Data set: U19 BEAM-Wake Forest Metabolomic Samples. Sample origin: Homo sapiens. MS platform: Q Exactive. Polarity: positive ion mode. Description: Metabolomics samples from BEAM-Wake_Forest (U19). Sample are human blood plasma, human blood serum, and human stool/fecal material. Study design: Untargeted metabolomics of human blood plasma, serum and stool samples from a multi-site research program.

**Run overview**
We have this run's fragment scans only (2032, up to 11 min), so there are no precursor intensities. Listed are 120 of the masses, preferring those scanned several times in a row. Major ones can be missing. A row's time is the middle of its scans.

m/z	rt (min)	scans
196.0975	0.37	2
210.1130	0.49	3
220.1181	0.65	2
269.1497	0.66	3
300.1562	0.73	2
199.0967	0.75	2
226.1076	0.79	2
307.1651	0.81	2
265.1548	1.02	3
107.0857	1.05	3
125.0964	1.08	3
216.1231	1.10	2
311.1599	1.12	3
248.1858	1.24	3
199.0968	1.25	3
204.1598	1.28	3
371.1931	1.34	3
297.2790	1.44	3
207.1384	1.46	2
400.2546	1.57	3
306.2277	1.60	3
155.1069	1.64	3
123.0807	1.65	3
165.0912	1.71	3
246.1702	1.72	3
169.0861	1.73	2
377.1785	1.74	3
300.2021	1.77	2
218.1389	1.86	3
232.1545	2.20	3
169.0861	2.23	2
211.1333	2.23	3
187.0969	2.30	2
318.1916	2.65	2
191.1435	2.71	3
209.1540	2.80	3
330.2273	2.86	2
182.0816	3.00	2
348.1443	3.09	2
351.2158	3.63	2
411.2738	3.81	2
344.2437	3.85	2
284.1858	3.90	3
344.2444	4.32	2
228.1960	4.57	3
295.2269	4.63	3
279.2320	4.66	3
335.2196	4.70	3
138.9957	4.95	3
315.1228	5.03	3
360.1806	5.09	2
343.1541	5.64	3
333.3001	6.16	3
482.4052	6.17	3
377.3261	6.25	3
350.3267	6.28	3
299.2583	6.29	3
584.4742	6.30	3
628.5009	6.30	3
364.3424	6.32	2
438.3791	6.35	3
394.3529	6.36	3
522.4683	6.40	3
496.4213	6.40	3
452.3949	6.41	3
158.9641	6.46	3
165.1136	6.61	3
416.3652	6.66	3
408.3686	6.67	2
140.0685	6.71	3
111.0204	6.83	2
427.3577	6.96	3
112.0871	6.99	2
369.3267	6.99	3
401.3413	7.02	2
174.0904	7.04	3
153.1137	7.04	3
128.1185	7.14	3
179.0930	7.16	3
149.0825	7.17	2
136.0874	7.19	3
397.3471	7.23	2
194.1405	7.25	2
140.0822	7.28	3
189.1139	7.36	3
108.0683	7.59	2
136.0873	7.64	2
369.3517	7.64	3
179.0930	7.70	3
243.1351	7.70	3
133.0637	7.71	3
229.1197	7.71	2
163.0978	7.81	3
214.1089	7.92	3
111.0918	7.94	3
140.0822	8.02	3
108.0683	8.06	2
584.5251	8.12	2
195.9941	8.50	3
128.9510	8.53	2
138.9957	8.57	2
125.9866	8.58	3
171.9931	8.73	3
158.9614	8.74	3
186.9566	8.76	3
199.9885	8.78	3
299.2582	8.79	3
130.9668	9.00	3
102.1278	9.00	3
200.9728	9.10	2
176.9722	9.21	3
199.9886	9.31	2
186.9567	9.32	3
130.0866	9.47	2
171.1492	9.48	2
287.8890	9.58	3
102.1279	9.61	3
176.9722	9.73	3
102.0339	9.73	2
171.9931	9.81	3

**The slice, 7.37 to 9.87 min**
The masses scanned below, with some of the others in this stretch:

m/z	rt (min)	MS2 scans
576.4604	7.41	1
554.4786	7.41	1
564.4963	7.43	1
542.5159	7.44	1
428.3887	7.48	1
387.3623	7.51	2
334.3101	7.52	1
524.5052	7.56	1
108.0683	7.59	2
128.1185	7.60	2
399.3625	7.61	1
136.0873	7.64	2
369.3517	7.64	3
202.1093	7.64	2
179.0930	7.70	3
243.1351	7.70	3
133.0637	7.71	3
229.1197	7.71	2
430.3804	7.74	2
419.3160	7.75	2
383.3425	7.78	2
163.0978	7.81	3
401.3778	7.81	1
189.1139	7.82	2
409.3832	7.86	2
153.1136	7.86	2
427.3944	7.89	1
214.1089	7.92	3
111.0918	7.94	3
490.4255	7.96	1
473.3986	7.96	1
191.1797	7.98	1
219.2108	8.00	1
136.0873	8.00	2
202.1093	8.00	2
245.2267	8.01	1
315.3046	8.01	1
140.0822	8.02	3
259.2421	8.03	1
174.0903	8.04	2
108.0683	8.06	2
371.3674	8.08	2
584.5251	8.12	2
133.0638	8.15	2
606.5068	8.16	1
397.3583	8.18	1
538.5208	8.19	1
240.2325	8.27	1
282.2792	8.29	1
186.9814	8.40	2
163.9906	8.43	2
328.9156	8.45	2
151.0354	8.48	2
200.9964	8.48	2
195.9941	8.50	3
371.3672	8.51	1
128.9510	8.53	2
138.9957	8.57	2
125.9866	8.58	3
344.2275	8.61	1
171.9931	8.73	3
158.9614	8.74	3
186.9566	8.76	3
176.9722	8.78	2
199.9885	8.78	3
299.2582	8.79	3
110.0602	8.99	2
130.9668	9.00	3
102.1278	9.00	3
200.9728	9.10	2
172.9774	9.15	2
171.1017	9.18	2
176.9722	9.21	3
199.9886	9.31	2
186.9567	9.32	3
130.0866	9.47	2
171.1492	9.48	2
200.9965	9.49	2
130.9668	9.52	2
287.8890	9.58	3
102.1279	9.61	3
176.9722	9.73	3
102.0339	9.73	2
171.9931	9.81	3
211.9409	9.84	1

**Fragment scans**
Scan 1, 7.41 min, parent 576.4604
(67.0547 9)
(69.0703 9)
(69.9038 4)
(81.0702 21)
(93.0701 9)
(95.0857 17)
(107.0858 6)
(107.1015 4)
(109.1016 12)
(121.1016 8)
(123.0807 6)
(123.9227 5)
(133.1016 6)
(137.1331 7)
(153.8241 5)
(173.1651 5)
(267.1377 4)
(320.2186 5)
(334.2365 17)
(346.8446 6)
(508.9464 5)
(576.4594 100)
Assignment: Tentatively CC(C)CCCCCCCCCCCC(=O)OC(CCCCCCCCCCC(C)C)CC(=O)NCC(=O)O or a related isomer (C33H63NO5, [M+Na]+). (p = 0.52). Likely class: Carboxylic acids and derivatives. Another ion of the same compound would help confirm this.
Peak assignments: m/z 576.4594 precursor | m/z 334.2365 C18H33NNaO3+ | m/z 137.1331 C10H17+ | m/z 133.1016 C10H13+ | m/z 123.0807 C8H11O+ | m/z 121.1016 C9H13+ | m/z 109.1016 C8H13+ | m/z 107.0858 C8H11+ | m/z 95.0857 C7H11+ | m/z 93.0701 C7H9+ | m/z 81.0702 C6H9+ | m/z 69.0703 C5H9+ | m/z 67.0547 C5H7+

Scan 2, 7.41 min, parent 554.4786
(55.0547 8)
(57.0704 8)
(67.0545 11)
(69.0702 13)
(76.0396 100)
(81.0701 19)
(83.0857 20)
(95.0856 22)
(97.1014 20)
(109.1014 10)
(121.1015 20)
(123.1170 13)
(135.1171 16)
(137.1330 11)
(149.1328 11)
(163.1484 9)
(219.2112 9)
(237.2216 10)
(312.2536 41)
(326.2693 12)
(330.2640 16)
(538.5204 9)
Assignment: Elutes with scan 1, and the two masses fit one molecule, C33H63NO5, as [M+Na]+ there and [M+H]+ here. So this ion is probably C33H64NO5+.
Peak assignments: m/z 330.2640 C18H36NO4+ | m/z 326.2693 C19H36NO3+ | m/z 312.2536 C18H34NO3+ | m/z 237.2216 C16H29O+ | m/z 219.2112 C16H27+ | m/z 163.1484 C12H19+ | m/z 149.1328 C11H17+ | m/z 137.1330 C10H17+ | m/z 135.1171 C10H15+ | m/z 123.1170 C9H15+ | m/z 121.1015 C9H13+ | m/z 109.1014 C8H13+ | m/z 97.1014 C7H13+ | m/z 95.0856 C7H11+ | m/z 83.0857 C6H11+ | m/z 81.0701 C6H9+ | m/z 76.0396 C2H6NO2+ | m/z 69.0702 C5H9+ | m/z 67.0545 C5H7+ | m/z 57.0704 C4H9+ | m/z 55.0547 C4H7+

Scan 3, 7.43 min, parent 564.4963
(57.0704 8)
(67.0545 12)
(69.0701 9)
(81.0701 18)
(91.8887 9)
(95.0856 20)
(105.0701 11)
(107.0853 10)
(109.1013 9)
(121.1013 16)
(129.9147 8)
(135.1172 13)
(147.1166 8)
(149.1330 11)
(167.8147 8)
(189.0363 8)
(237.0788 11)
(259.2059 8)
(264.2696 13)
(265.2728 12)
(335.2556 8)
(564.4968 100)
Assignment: Lipid Cer 33:0;O3 (C33H67NO4, [M+Na]+); chains and positions are not fixed. Another ion of the same compound would help confirm this. (p = 0.91).
Peak assignments: m/z 564.4968 precursor | m/z 335.2556 C19H36NaO3+ | m/z 264.2696 C18H34N+ | m/z 259.2059 C18H27O+ | m/z 149.1330 C11H17+ | m/z 147.1166 C11H15+ | m/z 135.1172 C10H15+ | m/z 121.1013 C9H13+ | m/z 109.1013 C8H13+ | m/z 107.0853 C8H11+ | m/z 105.0701 C8H9+ | m/z 95.0856 C7H11+ | m/z 81.0701 C6H9+ | m/z 69.0701 C5H9+ | m/z 67.0545 C5H7+ | m/z 57.0704 C4H9+

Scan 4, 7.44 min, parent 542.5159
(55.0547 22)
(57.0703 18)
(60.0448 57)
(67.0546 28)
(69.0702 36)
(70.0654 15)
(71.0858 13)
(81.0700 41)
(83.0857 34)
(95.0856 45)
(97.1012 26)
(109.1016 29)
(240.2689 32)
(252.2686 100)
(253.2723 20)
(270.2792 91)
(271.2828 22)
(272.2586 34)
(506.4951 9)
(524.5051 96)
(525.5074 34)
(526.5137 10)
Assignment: Appears at about the same time as scan 3, and together they fit one molecule, C33H67NO4, as [M+Na]+ there and [M+H]+ here. So this ion is probably C33H68NO4+.
Peak assignments: m/z 524.5051 C33H66NO3+ (H2O lost) | m/z 506.4951 C33H64NO2+ (2 H2O lost) | m/z 272.2586 C16H34NO2+ | m/z 270.2792 C17H36NO+ | m/z 252.2686 C17H34N+ | m/z 240.2689 C16H34N+ | m/z 109.1016 C8H13+ | m/z 97.1012 C7H13+ | m/z 95.0856 C7H11+ | m/z 83.0857 C6H11+ | m/z 81.0700 C6H9+ | m/z 71.0858 C5H11+ | m/z 70.0654 C4H8N+ | m/z 69.0702 C5H9+ | m/z 67.0546 C5H7+ | m/z 60.0448 C2H6NO+ | m/z 57.0703 C4H9+ | m/z 55.0547 C4H7+

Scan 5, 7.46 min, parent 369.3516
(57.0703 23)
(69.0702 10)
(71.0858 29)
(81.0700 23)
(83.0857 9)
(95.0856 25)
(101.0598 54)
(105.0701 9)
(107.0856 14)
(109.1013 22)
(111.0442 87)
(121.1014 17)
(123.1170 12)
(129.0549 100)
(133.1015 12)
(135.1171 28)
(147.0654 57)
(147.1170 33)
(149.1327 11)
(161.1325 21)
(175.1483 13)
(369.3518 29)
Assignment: Composition C27H45+; not identified further.

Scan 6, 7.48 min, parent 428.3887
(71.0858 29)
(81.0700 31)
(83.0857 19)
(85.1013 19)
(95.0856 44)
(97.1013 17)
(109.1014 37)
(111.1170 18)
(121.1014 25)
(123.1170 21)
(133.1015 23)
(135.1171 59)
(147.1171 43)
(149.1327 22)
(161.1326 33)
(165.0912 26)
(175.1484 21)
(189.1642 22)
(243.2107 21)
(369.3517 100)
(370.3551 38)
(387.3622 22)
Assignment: Ion formula probably C29H50NO+. (p = 0.60).
Peak assignments: m/z 387.3622 C27H47O+ (C2H3N lost) | m/z 369.3517 C27H45+ (C2H5NO lost) | m/z 243.2107 C18H27+ | m/z 189.1642 C14H21+ | m/z 175.1484 C13H19+ | m/z 161.1326 C12H17+ | m/z 149.1327 C11H17+ | m/z 147.1171 C11H15+ | m/z 135.1171 C10H15+ | m/z 133.1015 C10H13+ | m/z 123.1170 C9H15+ | m/z 121.1014 C9H13+ | m/z 111.1170 C8H15+ | m/z 109.1014 C8H13+ | m/z 97.1013 C7H13+ | m/z 95.0856 C7H11+ | m/z 85.1013 C6H13+ | m/z 83.0857 C6H11+ | m/z 81.0700 C6H9+ | m/z 71.0858 C5H11+

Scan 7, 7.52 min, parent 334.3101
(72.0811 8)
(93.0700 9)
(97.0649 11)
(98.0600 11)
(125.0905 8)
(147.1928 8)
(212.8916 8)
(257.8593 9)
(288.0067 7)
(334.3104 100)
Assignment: Composition C22H40NO+; not identified further.

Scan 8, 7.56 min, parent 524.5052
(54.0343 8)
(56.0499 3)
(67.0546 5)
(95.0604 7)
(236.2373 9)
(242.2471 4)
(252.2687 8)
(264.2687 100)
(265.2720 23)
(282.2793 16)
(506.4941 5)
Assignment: ceramide; Cer 18:1;O2/15:0; C33H65NO3; [M+H]+.
Peak assignments: m/z 506.4941 C33H64NO2+ (H2O lost) | m/z 282.2793 C18H36NO+ | m/z 264.2687 C18H34N+ | m/z 252.2687 C17H34N+ | m/z 236.2373 C16H30N+ | m/z 67.0546 C5H7+ | m/z 54.0343 C3H4N+

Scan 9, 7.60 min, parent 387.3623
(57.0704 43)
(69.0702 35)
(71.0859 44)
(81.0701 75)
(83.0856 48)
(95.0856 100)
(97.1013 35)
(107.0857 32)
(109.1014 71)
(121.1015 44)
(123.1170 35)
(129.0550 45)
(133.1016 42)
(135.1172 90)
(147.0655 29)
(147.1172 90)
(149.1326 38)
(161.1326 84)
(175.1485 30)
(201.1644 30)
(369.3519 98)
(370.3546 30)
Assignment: C27H47O+; most likely C27H46O as [M+H]+. No structure assigned. (p = 0.96). Likely class: Steroids and steroid derivatives.
Peak assignments: m/z 369.3519 C27H45+ (H2O lost) | m/z 201.1644 C15H21+ | m/z 175.1485 C13H19+ | m/z 161.1326 C12H17+ | m/z 149.1326 C11H17+ | m/z 147.1172 C11H15+ | m/z 135.1172 C10H15+ | m/z 133.1016 C10H13+ | m/z 123.1170 C9H15+ | m/z 121.1015 C9H13+ | m/z 109.1014 C8H13+ | m/z 107.0857 C8H11+ | m/z 97.1013 C7H13+ | m/z 95.0856 C7H11+ | m/z 83.0856 C6H11+ | m/z 81.0701 C6H9+ | m/z 71.0859 C5H11+ | m/z 69.0702 C5H9+ | m/z 57.0704 C4H9+
Chance of each structure for C27H46O [M+H]+: Cholestan-3-One, CC(C)CCCC(C)C1CCC2C3CCC4CC(=O)CCC4(C)C3CCC12C 30% | CC(C)CCCC(C)C1CCC2C3CCC4CC(O)CCC45CC35CCC12C 5% | none of these 65%

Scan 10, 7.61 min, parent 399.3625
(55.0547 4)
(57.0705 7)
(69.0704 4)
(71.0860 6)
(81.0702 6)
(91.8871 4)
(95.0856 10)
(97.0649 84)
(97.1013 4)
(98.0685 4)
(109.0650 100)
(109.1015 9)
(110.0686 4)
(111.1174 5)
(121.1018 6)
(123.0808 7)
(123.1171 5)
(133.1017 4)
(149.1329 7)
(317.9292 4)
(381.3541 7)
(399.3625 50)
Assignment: Tentatively campest-4-en-3-one, CC(C)C(C)CCC(C)C1CCC2C3CCC4=CC(=O)CCC4(C)C3CCC12C (C28H46O, [M+H]+). (p = 0.66). Likely class: Steroids and steroid derivatives.
Peak assignments: m/z 399.3625 precursor | m/z 149.1329 C11H17+ | m/z 133.1017 C10H13+ | m/z 123.1171 C9H15+ | m/z 123.0808 C8H11O+ | m/z 121.1018 C9H13+ | m/z 111.1174 C8H15+ | m/z 109.1015 C8H13+ | m/z 109.0650 C7H9O+ | m/z 97.1013 C7H13+ | m/z 97.0649 C6H9O+ | m/z 95.0856 C7H11+ | m/z 81.0702 C6H9+ | m/z 71.0860 C5H11+ | m/z 69.0704 C5H9+ | m/z 57.0705 C4H9+ | m/z 55.0547 C4H7+
Chance of each structure for C28H46O [M+H]+: campest-4-en-3-one, CC(C)C(C)CCC(C)C1CCC2C3CCC4=CC(=O)CCC4(C)C3CCC12C 66% | CCC(C)CCCC(C)C1CCC2C3CCC4=CC(=O)CCC4(C)C3CCC12C 3% | none of these 31%

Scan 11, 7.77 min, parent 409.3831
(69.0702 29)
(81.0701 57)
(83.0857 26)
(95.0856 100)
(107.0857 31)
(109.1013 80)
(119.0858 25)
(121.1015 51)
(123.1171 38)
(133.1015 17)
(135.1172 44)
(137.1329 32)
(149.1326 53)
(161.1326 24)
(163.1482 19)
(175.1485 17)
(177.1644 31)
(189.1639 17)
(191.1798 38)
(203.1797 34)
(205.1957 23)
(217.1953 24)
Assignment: Composition C30H49+; not identified further. (p = 1.00).
Peak assignments: m/z 217.1953 C16H25+ | m/z 205.1957 C15H25+ | m/z 203.1797 C15H23+ | m/z 191.1798 C14H23+ | m/z 189.1639 C14H21+ | m/z 177.1644 C13H21+ | m/z 175.1485 C13H19+ | m/z 163.1482 C12H19+ | m/z 161.1326 C12H17+ | m/z 149.1326 C11H17+ | m/z 137.1329 C10H17+ | m/z 135.1172 C10H15+ | m/z 133.1015 C10H13+ | m/z 123.1171 C9H15+ | m/z 121.1015 C9H13+ | m/z 119.0858 C9H11+ | m/z 109.1013 C8H13+ | m/z 107.0857 C8H11+ | m/z 95.0856 C7H11+ | m/z 83.0857 C6H11+ | m/z 81.0701 C6H9+ | m/z 69.0702 C5H9+

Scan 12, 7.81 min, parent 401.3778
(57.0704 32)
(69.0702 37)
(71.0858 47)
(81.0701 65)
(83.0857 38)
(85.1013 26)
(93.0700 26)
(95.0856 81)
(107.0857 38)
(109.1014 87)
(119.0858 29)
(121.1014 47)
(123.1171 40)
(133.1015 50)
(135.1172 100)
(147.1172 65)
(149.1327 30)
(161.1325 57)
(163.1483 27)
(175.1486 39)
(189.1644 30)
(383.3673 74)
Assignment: C28H49O+; most likely C28H48O as [M+H]+. No structure assigned. (p = 0.82). Likely class: Steroids and steroid derivatives.
Peak assignments: m/z 383.3673 C28H47+ (H2O lost) | m/z 189.1644 C14H21+ | m/z 175.1486 C13H19+ | m/z 163.1483 C12H19+ | m/z 161.1325 C12H17+ | m/z 149.1327 C11H17+ | m/z 147.1172 C11H15+ | m/z 135.1172 C10H15+ | m/z 133.1015 C10H13+ | m/z 123.1171 C9H15+ | m/z 121.1014 C9H13+ | m/z 119.0858 C9H11+ | m/z 109.1014 C8H13+ | m/z 107.0857 C8H11+ | m/z 95.0856 C7H11+ | m/z 93.0700 C7H9+ | m/z 85.1013 C6H13+ | m/z 83.0857 C6H11+ | m/z 81.0701 C6H9+ | m/z 71.0858 C5H11+ | m/z 69.0702 C5H9+ | m/z 57.0704 C4H9+
Chance of each structure for C28H48O [M+H]+: CC1=C(CCC2=CCCC3(C)C2CCC3C(C)CCC(C)C(C)C)CC(O)CC1 4% | Fungisterol, CC(C)C(C)CCC(C)C1CCC2C3=CCC4CC(O)CCC4(C)C3CCC21C 3% | CC(C)C(C)CCC(C)C1CCC2C3=CCC4CCCC(O)C4(C)C3CCC21C 3% | none of these 90%

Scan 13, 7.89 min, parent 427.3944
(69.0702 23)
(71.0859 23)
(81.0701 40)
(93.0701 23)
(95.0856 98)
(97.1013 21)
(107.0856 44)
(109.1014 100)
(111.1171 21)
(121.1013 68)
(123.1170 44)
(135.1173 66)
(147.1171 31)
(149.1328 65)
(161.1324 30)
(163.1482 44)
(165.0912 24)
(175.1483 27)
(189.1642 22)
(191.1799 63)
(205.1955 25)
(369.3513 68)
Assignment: C30H51O+; most likely C30H50O as [M+H]+. No structure assigned. (p = 0.93). Likely class: Prenol lipids.
Peak assignments: m/z 369.3513 C27H45+ (C3H6O lost) | m/z 205.1955 C15H25+ | m/z 191.1799 C14H23+ | m/z 189.1642 C14H21+ | m/z 175.1483 C13H19+ | m/z 163.1482 C12H19+ | m/z 161.1324 C12H17+ | m/z 149.1328 C11H17+ | m/z 147.1171 C11H15+ | m/z 135.1173 C10H15+ | m/z 123.1170 C9H15+ | m/z 121.1013 C9H13+ | m/z 111.1171 C8H15+ | m/z 109.1014 C8H13+ | m/z 107.0856 C8H11+ | m/z 97.1013 C7H13+ | m/z 95.0856 C7H11+ | m/z 93.0701 C7H9+ | m/z 81.0701 C6H9+ | m/z 71.0859 C5H11+ | m/z 69.0702 C5H9+
Chance of each structure for C30H50O [M+H]+: Friedelin, CC1C(=O)CCC2C1(C)CCC1C2(C)CCC2(C)C3CC(C)(C)CCC3(C)CCC12C 48% | Germanicol, CC1(C)C=C2C3CCC4C5(C)CCC(O)C(C)(C)C5CCC4(C)C3(C)CCC2(C)CC1 8% | CC1C(=O)CCC2C1(C)CCC1(C)C3(C)CCC4(C)CCC(C)(C)CC4C3CCC21C 5% | CC1CC(C)(C)CC2C1CCC1(C)C3CCC4(C)C(C)C(=O)CCC4C3(C)CCC21C 3% | none of these 36%

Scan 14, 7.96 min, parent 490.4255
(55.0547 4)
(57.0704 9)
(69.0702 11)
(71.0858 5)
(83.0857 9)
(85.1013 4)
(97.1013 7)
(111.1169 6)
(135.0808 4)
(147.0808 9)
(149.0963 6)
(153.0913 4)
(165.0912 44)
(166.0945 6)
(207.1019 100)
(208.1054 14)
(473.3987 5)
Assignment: Putatively alpha-TOCHOPHERYL ACETATE (C31H52O3, [M+NH4]+): CC(=O)Oc1c(C)c(C)c2c(c1C)CCC(C)(CCCC(C)CCCC(C)CCCC(C)C)O2 Branching and double-bond position are not determined by this spectrum. Class: Lipids and lipid-like molecules / Prenol lipids.
Peak assignments: m/z 207.1019 C12H15O3+ | m/z 165.0912 C10H13O2+ | m/z 153.0913 C9H13O2+ | m/z 149.0963 C10H13O+ | m/z 147.0808 C10H11O+ | m/z 135.0808 C9H11O+ | m/z 111.1169 C8H15+ | m/z 97.1013 C7H13+ | m/z 85.1013 C6H13+ | m/z 83.0857 C6H11+ | m/z 71.0858 C5H11+ | m/z 69.0702 C5H9+ | m/z 57.0704 C4H9+ | m/z 55.0547 C4H7+

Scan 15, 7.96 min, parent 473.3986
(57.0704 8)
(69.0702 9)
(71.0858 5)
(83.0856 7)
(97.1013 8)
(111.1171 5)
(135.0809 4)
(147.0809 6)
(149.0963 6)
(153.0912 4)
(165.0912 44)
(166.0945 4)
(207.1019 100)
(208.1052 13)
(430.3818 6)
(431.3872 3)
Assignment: Comes out with scan 14, and the two masses fit one molecule, C31H52O3, as [M+NH4]+ there and [M+H]+ here. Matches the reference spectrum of alpha-TOCHOPHERYL ACETATE. Formula C31H52O3, ion [M+H]+, structure CC(C)CCCC(C)CCCC(C)CCCC1(C)CCc2c(C)c(OC(C)=O)c(C)c(C)c2O1. The spectrum does not place double bonds or branches. Class: Lipids and lipid-like molecules > Prenol lipids.
Peak assignments: m/z 207.1019 C12H15O3+ | m/z 165.0912 C10H13O2+ | m/z 153.0912 C9H13O2+ | m/z 149.0963 C10H13O+ | m/z 147.0809 C10H11O+ | m/z 135.0809 C9H11O+ | m/z 111.1171 C8H15+ | m/z 97.1013 C7H13+ | m/z 83.0856 C6H11+ | m/z 71.0858 C5H11+ | m/z 69.0702 C5H9+ | m/z 57.0704 C4H9+

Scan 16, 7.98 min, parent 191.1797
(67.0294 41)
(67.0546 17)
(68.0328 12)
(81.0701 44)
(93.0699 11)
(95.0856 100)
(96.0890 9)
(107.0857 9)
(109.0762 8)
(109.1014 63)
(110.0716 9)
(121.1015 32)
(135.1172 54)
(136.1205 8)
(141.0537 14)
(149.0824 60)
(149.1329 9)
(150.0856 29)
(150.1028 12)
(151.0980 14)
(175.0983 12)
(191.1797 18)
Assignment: Composition C14H23+; not identified further. (p = 0.92).
Peak assignments: m/z 191.1797 precursor | m/z 149.1329 C11H17+ (C3H6 lost) | m/z 135.1172 C10H15+ (C4H8 lost) | m/z 121.1015 C9H13+ (C5H10 lost) | m/z 109.1014 C8H13+ (C6H10 lost) | m/z 107.0857 C8H11+ (C6H12 lost) | m/z 95.0856 C7H11+ (C7H12 lost) | m/z 93.0699 C7H9+ (C7H14 lost) | m/z 81.0701 C6H9+ | m/z 67.0546 C5H7+

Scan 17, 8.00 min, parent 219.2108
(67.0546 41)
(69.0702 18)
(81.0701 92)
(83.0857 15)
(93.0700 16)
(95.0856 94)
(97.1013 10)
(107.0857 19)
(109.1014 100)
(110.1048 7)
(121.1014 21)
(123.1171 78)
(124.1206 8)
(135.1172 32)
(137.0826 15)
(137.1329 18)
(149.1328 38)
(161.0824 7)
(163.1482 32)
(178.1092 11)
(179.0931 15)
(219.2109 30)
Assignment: Composition C16H27+; not identified further. (p = 1.00).
Peak assignments: m/z 219.2109 precursor | m/z 163.1482 C12H19+ (C4H8 lost) | m/z 149.1328 C11H17+ (C5H10 lost) | m/z 137.1329 C10H17+ (C6H10 lost) | m/z 135.1172 C10H15+ (C6H12 lost) | m/z 123.1171 C9H15+ (C7H12 lost) | m/z 121.1014 C9H13+ (C7H14 lost) | m/z 109.1014 C8H13+ | m/z 107.0857 C8H11+ | m/z 97.1013 C7H13+ | m/z 95.0856 C7H11+ | m/z 93.0700 C7H9+ | m/z 83.0857 C6H11+ | m/z 81.0701 C6H9+ | m/z 69.0702 C5H9+ | m/z 67.0546 C5H7+

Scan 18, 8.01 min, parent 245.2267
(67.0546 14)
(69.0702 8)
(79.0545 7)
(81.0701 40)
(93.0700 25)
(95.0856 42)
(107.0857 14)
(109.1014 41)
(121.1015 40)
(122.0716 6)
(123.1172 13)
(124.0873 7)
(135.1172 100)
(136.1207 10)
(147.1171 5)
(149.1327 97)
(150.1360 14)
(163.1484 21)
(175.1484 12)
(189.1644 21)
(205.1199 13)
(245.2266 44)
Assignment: Composition C18H29+; not identified further. (p = 1.00).
Peak assignments: m/z 245.2266 precursor | m/z 189.1644 C14H21+ (C4H8 lost) | m/z 175.1484 C13H19+ (C5H10 lost) | m/z 163.1484 C12H19+ (C6H10 lost) | m/z 149.1327 C11H17+ (C7H12 lost) | m/z 147.1171 C11H15+ (C7H14 lost) | m/z 135.1172 C10H15+ | m/z 123.1172 C9H15+ | m/z 121.1015 C9H13+ | m/z 109.1014 C8H13+ | m/z 107.0857 C8H11+ | m/z 95.0856 C7H11+ | m/z 93.0700 C7H9+ | m/z 81.0701 C6H9+ | m/z 79.0545 C6H7+ | m/z 69.0702 C5H9+ | m/z 67.0546 C5H7+

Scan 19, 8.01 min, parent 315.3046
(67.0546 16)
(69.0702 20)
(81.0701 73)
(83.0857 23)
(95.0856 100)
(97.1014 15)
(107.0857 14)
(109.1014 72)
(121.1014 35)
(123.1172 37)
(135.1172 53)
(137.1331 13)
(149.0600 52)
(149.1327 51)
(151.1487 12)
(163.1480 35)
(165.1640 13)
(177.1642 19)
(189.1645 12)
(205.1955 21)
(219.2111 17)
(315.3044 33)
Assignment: Composition C23H39+; not identified further. (p = 0.99).
Peak assignments: m/z 315.3044 precursor | m/z 219.2111 C16H27+ (C7H12 lost) | m/z 205.1955 C15H25+ | m/z 189.1645 C14H21+ | m/z 177.1642 C13H21+ | m/z 165.1640 C12H21+ | m/z 163.1480 C12H19+ | m/z 151.1487 C11H19+ | m/z 149.1327 C11H17+ | m/z 137.1331 C10H17+ | m/z 135.1172 C10H15+ | m/z 123.1172 C9H15+ | m/z 121.1014 C9H13+ | m/z 109.1014 C8H13+ | m/z 107.0857 C8H11+ | m/z 97.1014 C7H13+ | m/z 95.0856 C7H11+ | m/z 83.0857 C6H11+ | m/z 81.0701 C6H9+ | m/z 69.0702 C5H9+ | m/z 67.0546 C5H7+

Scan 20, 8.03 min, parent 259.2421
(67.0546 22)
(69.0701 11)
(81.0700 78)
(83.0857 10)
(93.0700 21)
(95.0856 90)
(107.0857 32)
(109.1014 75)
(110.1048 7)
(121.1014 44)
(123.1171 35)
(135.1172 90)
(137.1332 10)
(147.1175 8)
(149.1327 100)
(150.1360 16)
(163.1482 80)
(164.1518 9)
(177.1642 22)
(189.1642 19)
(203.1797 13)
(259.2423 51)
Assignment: Composition C19H31+; not identified further. (p = 1.00).
Peak assignments: m/z 259.2423 precursor | m/z 203.1797 C15H23+ (C4H8 lost) | m/z 189.1642 C14H21+ (C5H10 lost) | m/z 177.1642 C13H21+ (C6H10 lost) | m/z 163.1482 C12H19+ (C7H12 lost) | m/z 149.1327 C11H17+ | m/z 147.1175 C11H15+ | m/z 137.1332 C10H17+ | m/z 135.1172 C10H15+ | m/z 123.1171 C9H15+ | m/z 121.1014 C9H13+ | m/z 109.1014 C8H13+ | m/z 107.0857 C8H11+ | m/z 95.0856 C7H11+ | m/z 93.0700 C7H9+ | m/z 83.0857 C6H11+ | m/z 81.0700 C6H9+ | m/z 69.0701 C5H9+ | m/z 67.0546 C5H7+

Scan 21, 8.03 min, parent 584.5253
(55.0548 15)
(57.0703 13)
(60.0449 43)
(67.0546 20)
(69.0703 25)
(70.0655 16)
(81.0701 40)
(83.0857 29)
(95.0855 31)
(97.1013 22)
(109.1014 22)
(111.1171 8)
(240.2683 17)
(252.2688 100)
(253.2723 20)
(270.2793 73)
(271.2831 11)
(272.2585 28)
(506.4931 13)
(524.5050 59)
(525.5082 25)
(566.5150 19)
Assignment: C35H70NO5+; most likely C35H69NO5 as [M+H]+. No structure assigned. (p = 0.99).
Peak assignments: m/z 566.5150 C35H68NO4+ (H2O lost) | m/z 524.5050 C33H66NO3+ (C2H4O2 lost) | m/z 506.4931 C33H64NO2+ (C2H6O3 lost) | m/z 272.2585 C16H34NO2+ | m/z 270.2793 C17H36NO+ | m/z 252.2688 C17H34N+ | m/z 240.2683 C16H34N+ | m/z 111.1171 C8H15+ | m/z 109.1014 C8H13+ | m/z 97.1013 C7H13+ | m/z 95.0855 C7H11+ | m/z 83.0857 C6H11+ | m/z 81.0701 C6H9+ | m/z 70.0655 C4H8N+ | m/z 69.0703 C5H9+ | m/z 67.0546 C5H7+ | m/z 60.0449 C2H6NO+ | m/z 57.0703 C4H9+ | m/z 55.0548 C4H7+

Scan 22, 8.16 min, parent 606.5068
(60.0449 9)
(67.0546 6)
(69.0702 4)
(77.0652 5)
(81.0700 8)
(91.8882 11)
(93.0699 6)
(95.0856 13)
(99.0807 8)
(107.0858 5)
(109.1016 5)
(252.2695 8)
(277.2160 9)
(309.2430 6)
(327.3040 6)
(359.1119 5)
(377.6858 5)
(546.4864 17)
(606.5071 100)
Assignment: Comes out with scan 21, and together they fit one molecule, C35H69NO5, as [M+H]+ there and [M+Na]+ here. That would make the ion C35H69NNaO5+.
Peak assignments: m/z 606.5071 precursor | m/z 546.4864 C33H65NNaO3+ (C2H4O2 lost) | m/z 309.2430 C19H33O3+ | m/z 277.2160 C18H29O2+ | m/z 252.2695 C17H34N+ | m/z 109.1016 C8H13+ | m/z 107.0858 C8H11+ | m/z 99.0807 C6H11O+ | m/z 95.0856 C7H11+ | m/z 93.0699 C7H9+ | m/z 81.0700 C6H9+ | m/z 69.0702 C5H9+ | m/z 67.0546 C5H7+ | m/z 60.0449 C2H6NO+

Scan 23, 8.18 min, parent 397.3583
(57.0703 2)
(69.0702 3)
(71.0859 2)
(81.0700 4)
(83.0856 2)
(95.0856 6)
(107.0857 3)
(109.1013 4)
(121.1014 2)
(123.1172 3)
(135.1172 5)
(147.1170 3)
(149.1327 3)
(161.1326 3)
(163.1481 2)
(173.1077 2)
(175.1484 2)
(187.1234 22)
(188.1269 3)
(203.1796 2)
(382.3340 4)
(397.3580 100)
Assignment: Formula candidates: C27H45N2+, score 0.60. If right, neutral C27H44N2, [M+H]+. If C27H45N2+: fragments: 203.1796 C15H23+, 187.1234 C12H15N2+, 175.1484 C13H19+, 173.1077 C11H13N2+, 163.1481 C12H19+, 161.1326 C12H17+, 149.1327 C11H17+, 147.1170 C11H15+, 135.1172 C10H15+, 123.1172 C9H15+, 121.1014 C9H13+, 109.1013 C8H13+, 107.0857 C8H11+, 95.0856 C7H11+, 83.0856 C6H11+, 81.0700 C6H9+, 71.0859 C5H11+, 69.0702 C5H9+, 57.0703 C4H9+.

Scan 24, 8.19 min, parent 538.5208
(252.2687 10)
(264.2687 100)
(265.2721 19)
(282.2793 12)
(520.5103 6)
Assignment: [M+H]+ of Cer 18:1;O2/16:0, C34H67NO3 (rule-based lipid annotation).
Peak assignments: m/z 520.5103 C34H66NO2+ (H2O lost) | m/z 282.2793 C18H36NO+ | m/z 264.2687 C18H34N+ | m/z 252.2687 C17H34N+

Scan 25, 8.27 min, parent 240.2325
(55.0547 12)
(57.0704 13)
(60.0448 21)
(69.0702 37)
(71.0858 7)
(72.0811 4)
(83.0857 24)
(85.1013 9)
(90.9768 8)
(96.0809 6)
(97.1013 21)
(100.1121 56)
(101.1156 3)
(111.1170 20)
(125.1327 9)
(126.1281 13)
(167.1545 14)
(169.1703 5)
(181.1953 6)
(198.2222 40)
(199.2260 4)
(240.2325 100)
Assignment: Composition C15H30NO+; not identified further. (p = 1.00).
Peak assignments: m/z 240.2325 precursor | m/z 198.2222 C13H28N+ (C2H2O lost) | m/z 181.1953 C13H25+ (C2H5NO lost) | m/z 126.1281 C8H16N+ | m/z 125.1327 C9H17+ | m/z 111.1170 C8H15+ | m/z 100.1121 C6H14N+ | m/z 97.1013 C7H13+ | m/z 96.0809 C6H10N+ | m/z 85.1013 C6H13+ | m/z 83.0857 C6H11+ | m/z 72.0811 C4H10N+ | m/z 71.0858 C5H11+ | m/z 69.0702 C5H9+ | m/z 60.0448 C2H6NO+ | m/z 57.0704 C4H9+ | m/z 55.0547 C4H7+

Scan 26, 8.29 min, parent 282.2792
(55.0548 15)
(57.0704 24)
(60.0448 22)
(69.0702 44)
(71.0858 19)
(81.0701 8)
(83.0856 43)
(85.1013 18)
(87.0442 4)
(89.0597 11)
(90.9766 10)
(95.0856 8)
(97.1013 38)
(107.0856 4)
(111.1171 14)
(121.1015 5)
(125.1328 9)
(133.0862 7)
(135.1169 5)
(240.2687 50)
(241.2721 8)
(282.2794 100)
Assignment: Composition C18H36NO+; not identified further. (p = 1.00).
Peak assignments: m/z 282.2794 precursor | m/z 240.2687 C16H34N+ (C2H2O lost) | m/z 135.1169 C10H15+ | m/z 125.1328 C9H17+ | m/z 121.1015 C9H13+ | m/z 111.1171 C8H15+ | m/z 107.0856 C8H11+ | m/z 97.1013 C7H13+ | m/z 95.0856 C7H11+ | m/z 85.1013 C6H13+ | m/z 83.0856 C6H11+ | m/z 81.0701 C6H9+ | m/z 71.0858 C5H11+ | m/z 69.0702 C5H9+ | m/z 60.0448 C2H6NO+ | m/z 57.0704 C4H9+ | m/z 55.0548 C4H7+
Chance of each structure: N-[(E)-hexadec-2-enyl]acetamide, CCCCCCCCCCCCCC=CCNC(C)=O as [M+H]+ 44% | N-[(2S,3R)-3-hydroxyhexadecan-2-yl]acetamide, CCCCCCCCCCCCCC(O)C(C)NC(C)=O as [M+H-H2O]+ 8% | none of these 48%

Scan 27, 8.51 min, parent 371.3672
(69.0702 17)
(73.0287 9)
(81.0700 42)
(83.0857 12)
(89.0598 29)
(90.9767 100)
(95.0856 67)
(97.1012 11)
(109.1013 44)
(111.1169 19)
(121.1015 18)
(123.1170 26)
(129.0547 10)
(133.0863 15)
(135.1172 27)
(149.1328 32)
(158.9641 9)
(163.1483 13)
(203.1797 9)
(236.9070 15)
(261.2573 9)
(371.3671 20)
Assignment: Ion formula probably C27H47+. (p = 0.76).
Peak assignments: m/z 371.3671 precursor | m/z 261.2573 C19H33+ | m/z 203.1797 C15H23+ | m/z 163.1483 C12H19+ | m/z 149.1328 C11H17+ | m/z 135.1172 C10H15+ | m/z 123.1170 C9H15+ | m/z 121.1015 C9H13+ | m/z 111.1169 C8H15+ | m/z 109.1013 C8H13+ | m/z 97.1012 C7H13+ | m/z 95.0856 C7H11+ | m/z 83.0857 C6H11+ | m/z 81.0700 C6H9+ | m/z 69.0702 C5H9+

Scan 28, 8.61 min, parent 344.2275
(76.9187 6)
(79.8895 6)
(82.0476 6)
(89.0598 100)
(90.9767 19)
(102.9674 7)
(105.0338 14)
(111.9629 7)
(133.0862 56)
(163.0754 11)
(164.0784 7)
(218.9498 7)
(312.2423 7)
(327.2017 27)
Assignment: heptaethylene glycol, OCCOCCOCCOCCOCCOCCOCCO or a close isomer (C14H30O8, [M+NH4]+). (p = 0.95). Likely class: Organooxygen compounds.
Peak assignments: m/z 327.2017 C14H31O8+ (NH3 lost) | m/z 163.0754 C10H11O2+ | m/z 133.0862 C6H13O3+ | m/z 105.0338 C7H5O+ | m/z 89.0598 C4H9O2+
Chance of each structure for C14H30O8 [M+NH4]+: heptaethylene glycol, OCCOCCOCCOCCOCCOCCOCCO 47% | none of these 53%

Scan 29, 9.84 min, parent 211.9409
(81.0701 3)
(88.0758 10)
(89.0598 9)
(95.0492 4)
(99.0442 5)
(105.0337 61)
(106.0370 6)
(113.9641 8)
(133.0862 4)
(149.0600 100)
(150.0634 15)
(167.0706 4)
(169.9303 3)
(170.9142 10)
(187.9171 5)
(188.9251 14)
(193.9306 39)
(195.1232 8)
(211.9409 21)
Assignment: Reads as inorganic or metal-containing ion. This scan alone may not settle the call. (p = 0.78)

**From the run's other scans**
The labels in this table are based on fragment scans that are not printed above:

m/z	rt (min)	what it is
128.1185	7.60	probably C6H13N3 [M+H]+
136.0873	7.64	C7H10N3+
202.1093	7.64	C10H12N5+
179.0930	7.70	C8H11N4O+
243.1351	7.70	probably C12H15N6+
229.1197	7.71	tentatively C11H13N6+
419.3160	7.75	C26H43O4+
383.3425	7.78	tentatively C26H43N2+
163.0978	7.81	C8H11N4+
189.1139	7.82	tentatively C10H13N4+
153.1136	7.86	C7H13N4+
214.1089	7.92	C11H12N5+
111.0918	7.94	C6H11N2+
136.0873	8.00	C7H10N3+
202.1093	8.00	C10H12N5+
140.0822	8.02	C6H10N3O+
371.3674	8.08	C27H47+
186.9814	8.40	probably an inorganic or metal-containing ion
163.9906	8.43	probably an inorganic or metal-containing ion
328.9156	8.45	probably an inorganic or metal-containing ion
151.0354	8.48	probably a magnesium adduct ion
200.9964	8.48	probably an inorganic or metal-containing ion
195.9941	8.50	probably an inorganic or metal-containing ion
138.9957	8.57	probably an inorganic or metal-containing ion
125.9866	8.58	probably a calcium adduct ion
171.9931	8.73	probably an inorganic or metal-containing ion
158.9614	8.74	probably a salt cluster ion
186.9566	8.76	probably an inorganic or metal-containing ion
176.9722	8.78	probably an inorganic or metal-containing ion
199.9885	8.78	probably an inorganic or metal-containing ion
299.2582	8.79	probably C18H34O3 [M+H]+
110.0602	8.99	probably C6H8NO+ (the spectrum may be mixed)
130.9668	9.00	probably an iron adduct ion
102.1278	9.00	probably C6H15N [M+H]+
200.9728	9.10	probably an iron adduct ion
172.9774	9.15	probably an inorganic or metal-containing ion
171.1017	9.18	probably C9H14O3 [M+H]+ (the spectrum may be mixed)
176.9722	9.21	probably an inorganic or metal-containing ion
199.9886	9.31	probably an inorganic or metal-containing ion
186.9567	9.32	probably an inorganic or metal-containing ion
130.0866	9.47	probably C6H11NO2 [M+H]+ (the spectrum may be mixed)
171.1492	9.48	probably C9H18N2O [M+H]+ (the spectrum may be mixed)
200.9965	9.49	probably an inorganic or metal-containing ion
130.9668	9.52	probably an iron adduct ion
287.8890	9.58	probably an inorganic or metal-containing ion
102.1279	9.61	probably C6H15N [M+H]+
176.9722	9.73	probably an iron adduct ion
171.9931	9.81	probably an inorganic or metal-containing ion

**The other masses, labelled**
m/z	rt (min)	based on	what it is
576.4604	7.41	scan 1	tentatively CC(C)CCCCCCCCCCCC(=O)OC(CCCCCCCCCCC(C)C)CC(=O)NCC(=O)O or an isomer, C33H63NO5 [M+Na]+
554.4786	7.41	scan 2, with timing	probably [M+H]+ of the molecule that gives 576.4604 (C33H63NO5)
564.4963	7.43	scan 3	likely Cer 33:0;O3, C33H67NO4 [M+Na]+
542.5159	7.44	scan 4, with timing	probably [M+H]+ of the molecule that gives 564.4963 (likely Cer 33:0;O3)
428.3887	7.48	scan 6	tentatively C29H50NO+
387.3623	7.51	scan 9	probably C27H46O [M+H]+
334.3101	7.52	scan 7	probably C22H40NO+
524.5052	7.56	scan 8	Cer 18:1;O2/15:0, C33H65NO3 [M+H]+
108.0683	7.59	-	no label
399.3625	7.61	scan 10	tentatively campest-4-en-3-one, C28H46O [M+H]+
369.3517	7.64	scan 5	probably C27H45+
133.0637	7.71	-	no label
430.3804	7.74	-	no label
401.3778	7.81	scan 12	probably C28H48O [M+H]+
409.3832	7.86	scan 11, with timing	probably [M+H-H2O]+ of the molecule that gives 427.3944 (C30H50O)
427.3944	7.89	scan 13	probably C30H50O [M+H]+
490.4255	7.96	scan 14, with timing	probably [M+NH4]+ of the molecule that gives 473.3986 (putatively alpha-TOCHOPHERYL ACETATE or an isomer)
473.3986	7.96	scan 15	putatively alpha-TOCHOPHERYL ACETATE or an isomer, C31H52O3 [M+H]+
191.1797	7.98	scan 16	C14H23+
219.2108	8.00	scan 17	C16H27+
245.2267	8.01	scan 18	C18H29+
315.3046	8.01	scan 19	C23H39+
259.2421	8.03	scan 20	C19H31+
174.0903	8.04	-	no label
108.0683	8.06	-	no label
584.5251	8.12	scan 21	probably C35H69NO5 [M+H]+
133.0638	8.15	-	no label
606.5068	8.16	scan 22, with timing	probably [M+Na]+ of the molecule that gives 584.5251 (C35H69NO5)
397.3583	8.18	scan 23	no label
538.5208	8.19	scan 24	Cer 18:1;O2/16:0, C34H67NO3 [M+H]+
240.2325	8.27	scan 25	C15H30NO+
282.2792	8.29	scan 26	C18H36NO+
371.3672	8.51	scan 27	tentatively C27H47+
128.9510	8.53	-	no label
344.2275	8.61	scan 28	heptaethylene glycol or an isomer, C14H30O8 [M+NH4]+, usually a lab contaminant
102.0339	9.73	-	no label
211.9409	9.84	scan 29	probably an inorganic or metal-containing ion

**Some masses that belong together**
- At 7.41 min, 2 masses probably come from one molecule, tentatively CC(C)CCCCCCCCCCCC(=O)OC(CCCCCCCCCCC(C)C)CC(=O)NCC(=O)O or an isomer (C33H63NO5): 576.4604 [M+Na]+ and 554.4786 [M+H]+.
- At 7.43 min, 2 masses probably come from one molecule, likely Cer 33:0;O3 (C33H67NO4): 564.4963 [M+Na]+ and 542.5159 [M+H]+.
- At 7.89 min, 2 masses probably come from one molecule, C30H50O: 427.3944 [M+H]+ and 409.3832 [M+H-H2O]+.
- At 7.96 min, 2 masses probably come from one molecule, putatively alpha-TOCHOPHERYL ACETATE or an isomer (C31H52O3): 473.3986 [M+H]+ and 490.4255 [M+NH4]+.
- At 8.12 min, 2 masses probably come from one molecule, C35H69NO5: 584.5251 [M+H]+ and 606.5068 [M+Na]+.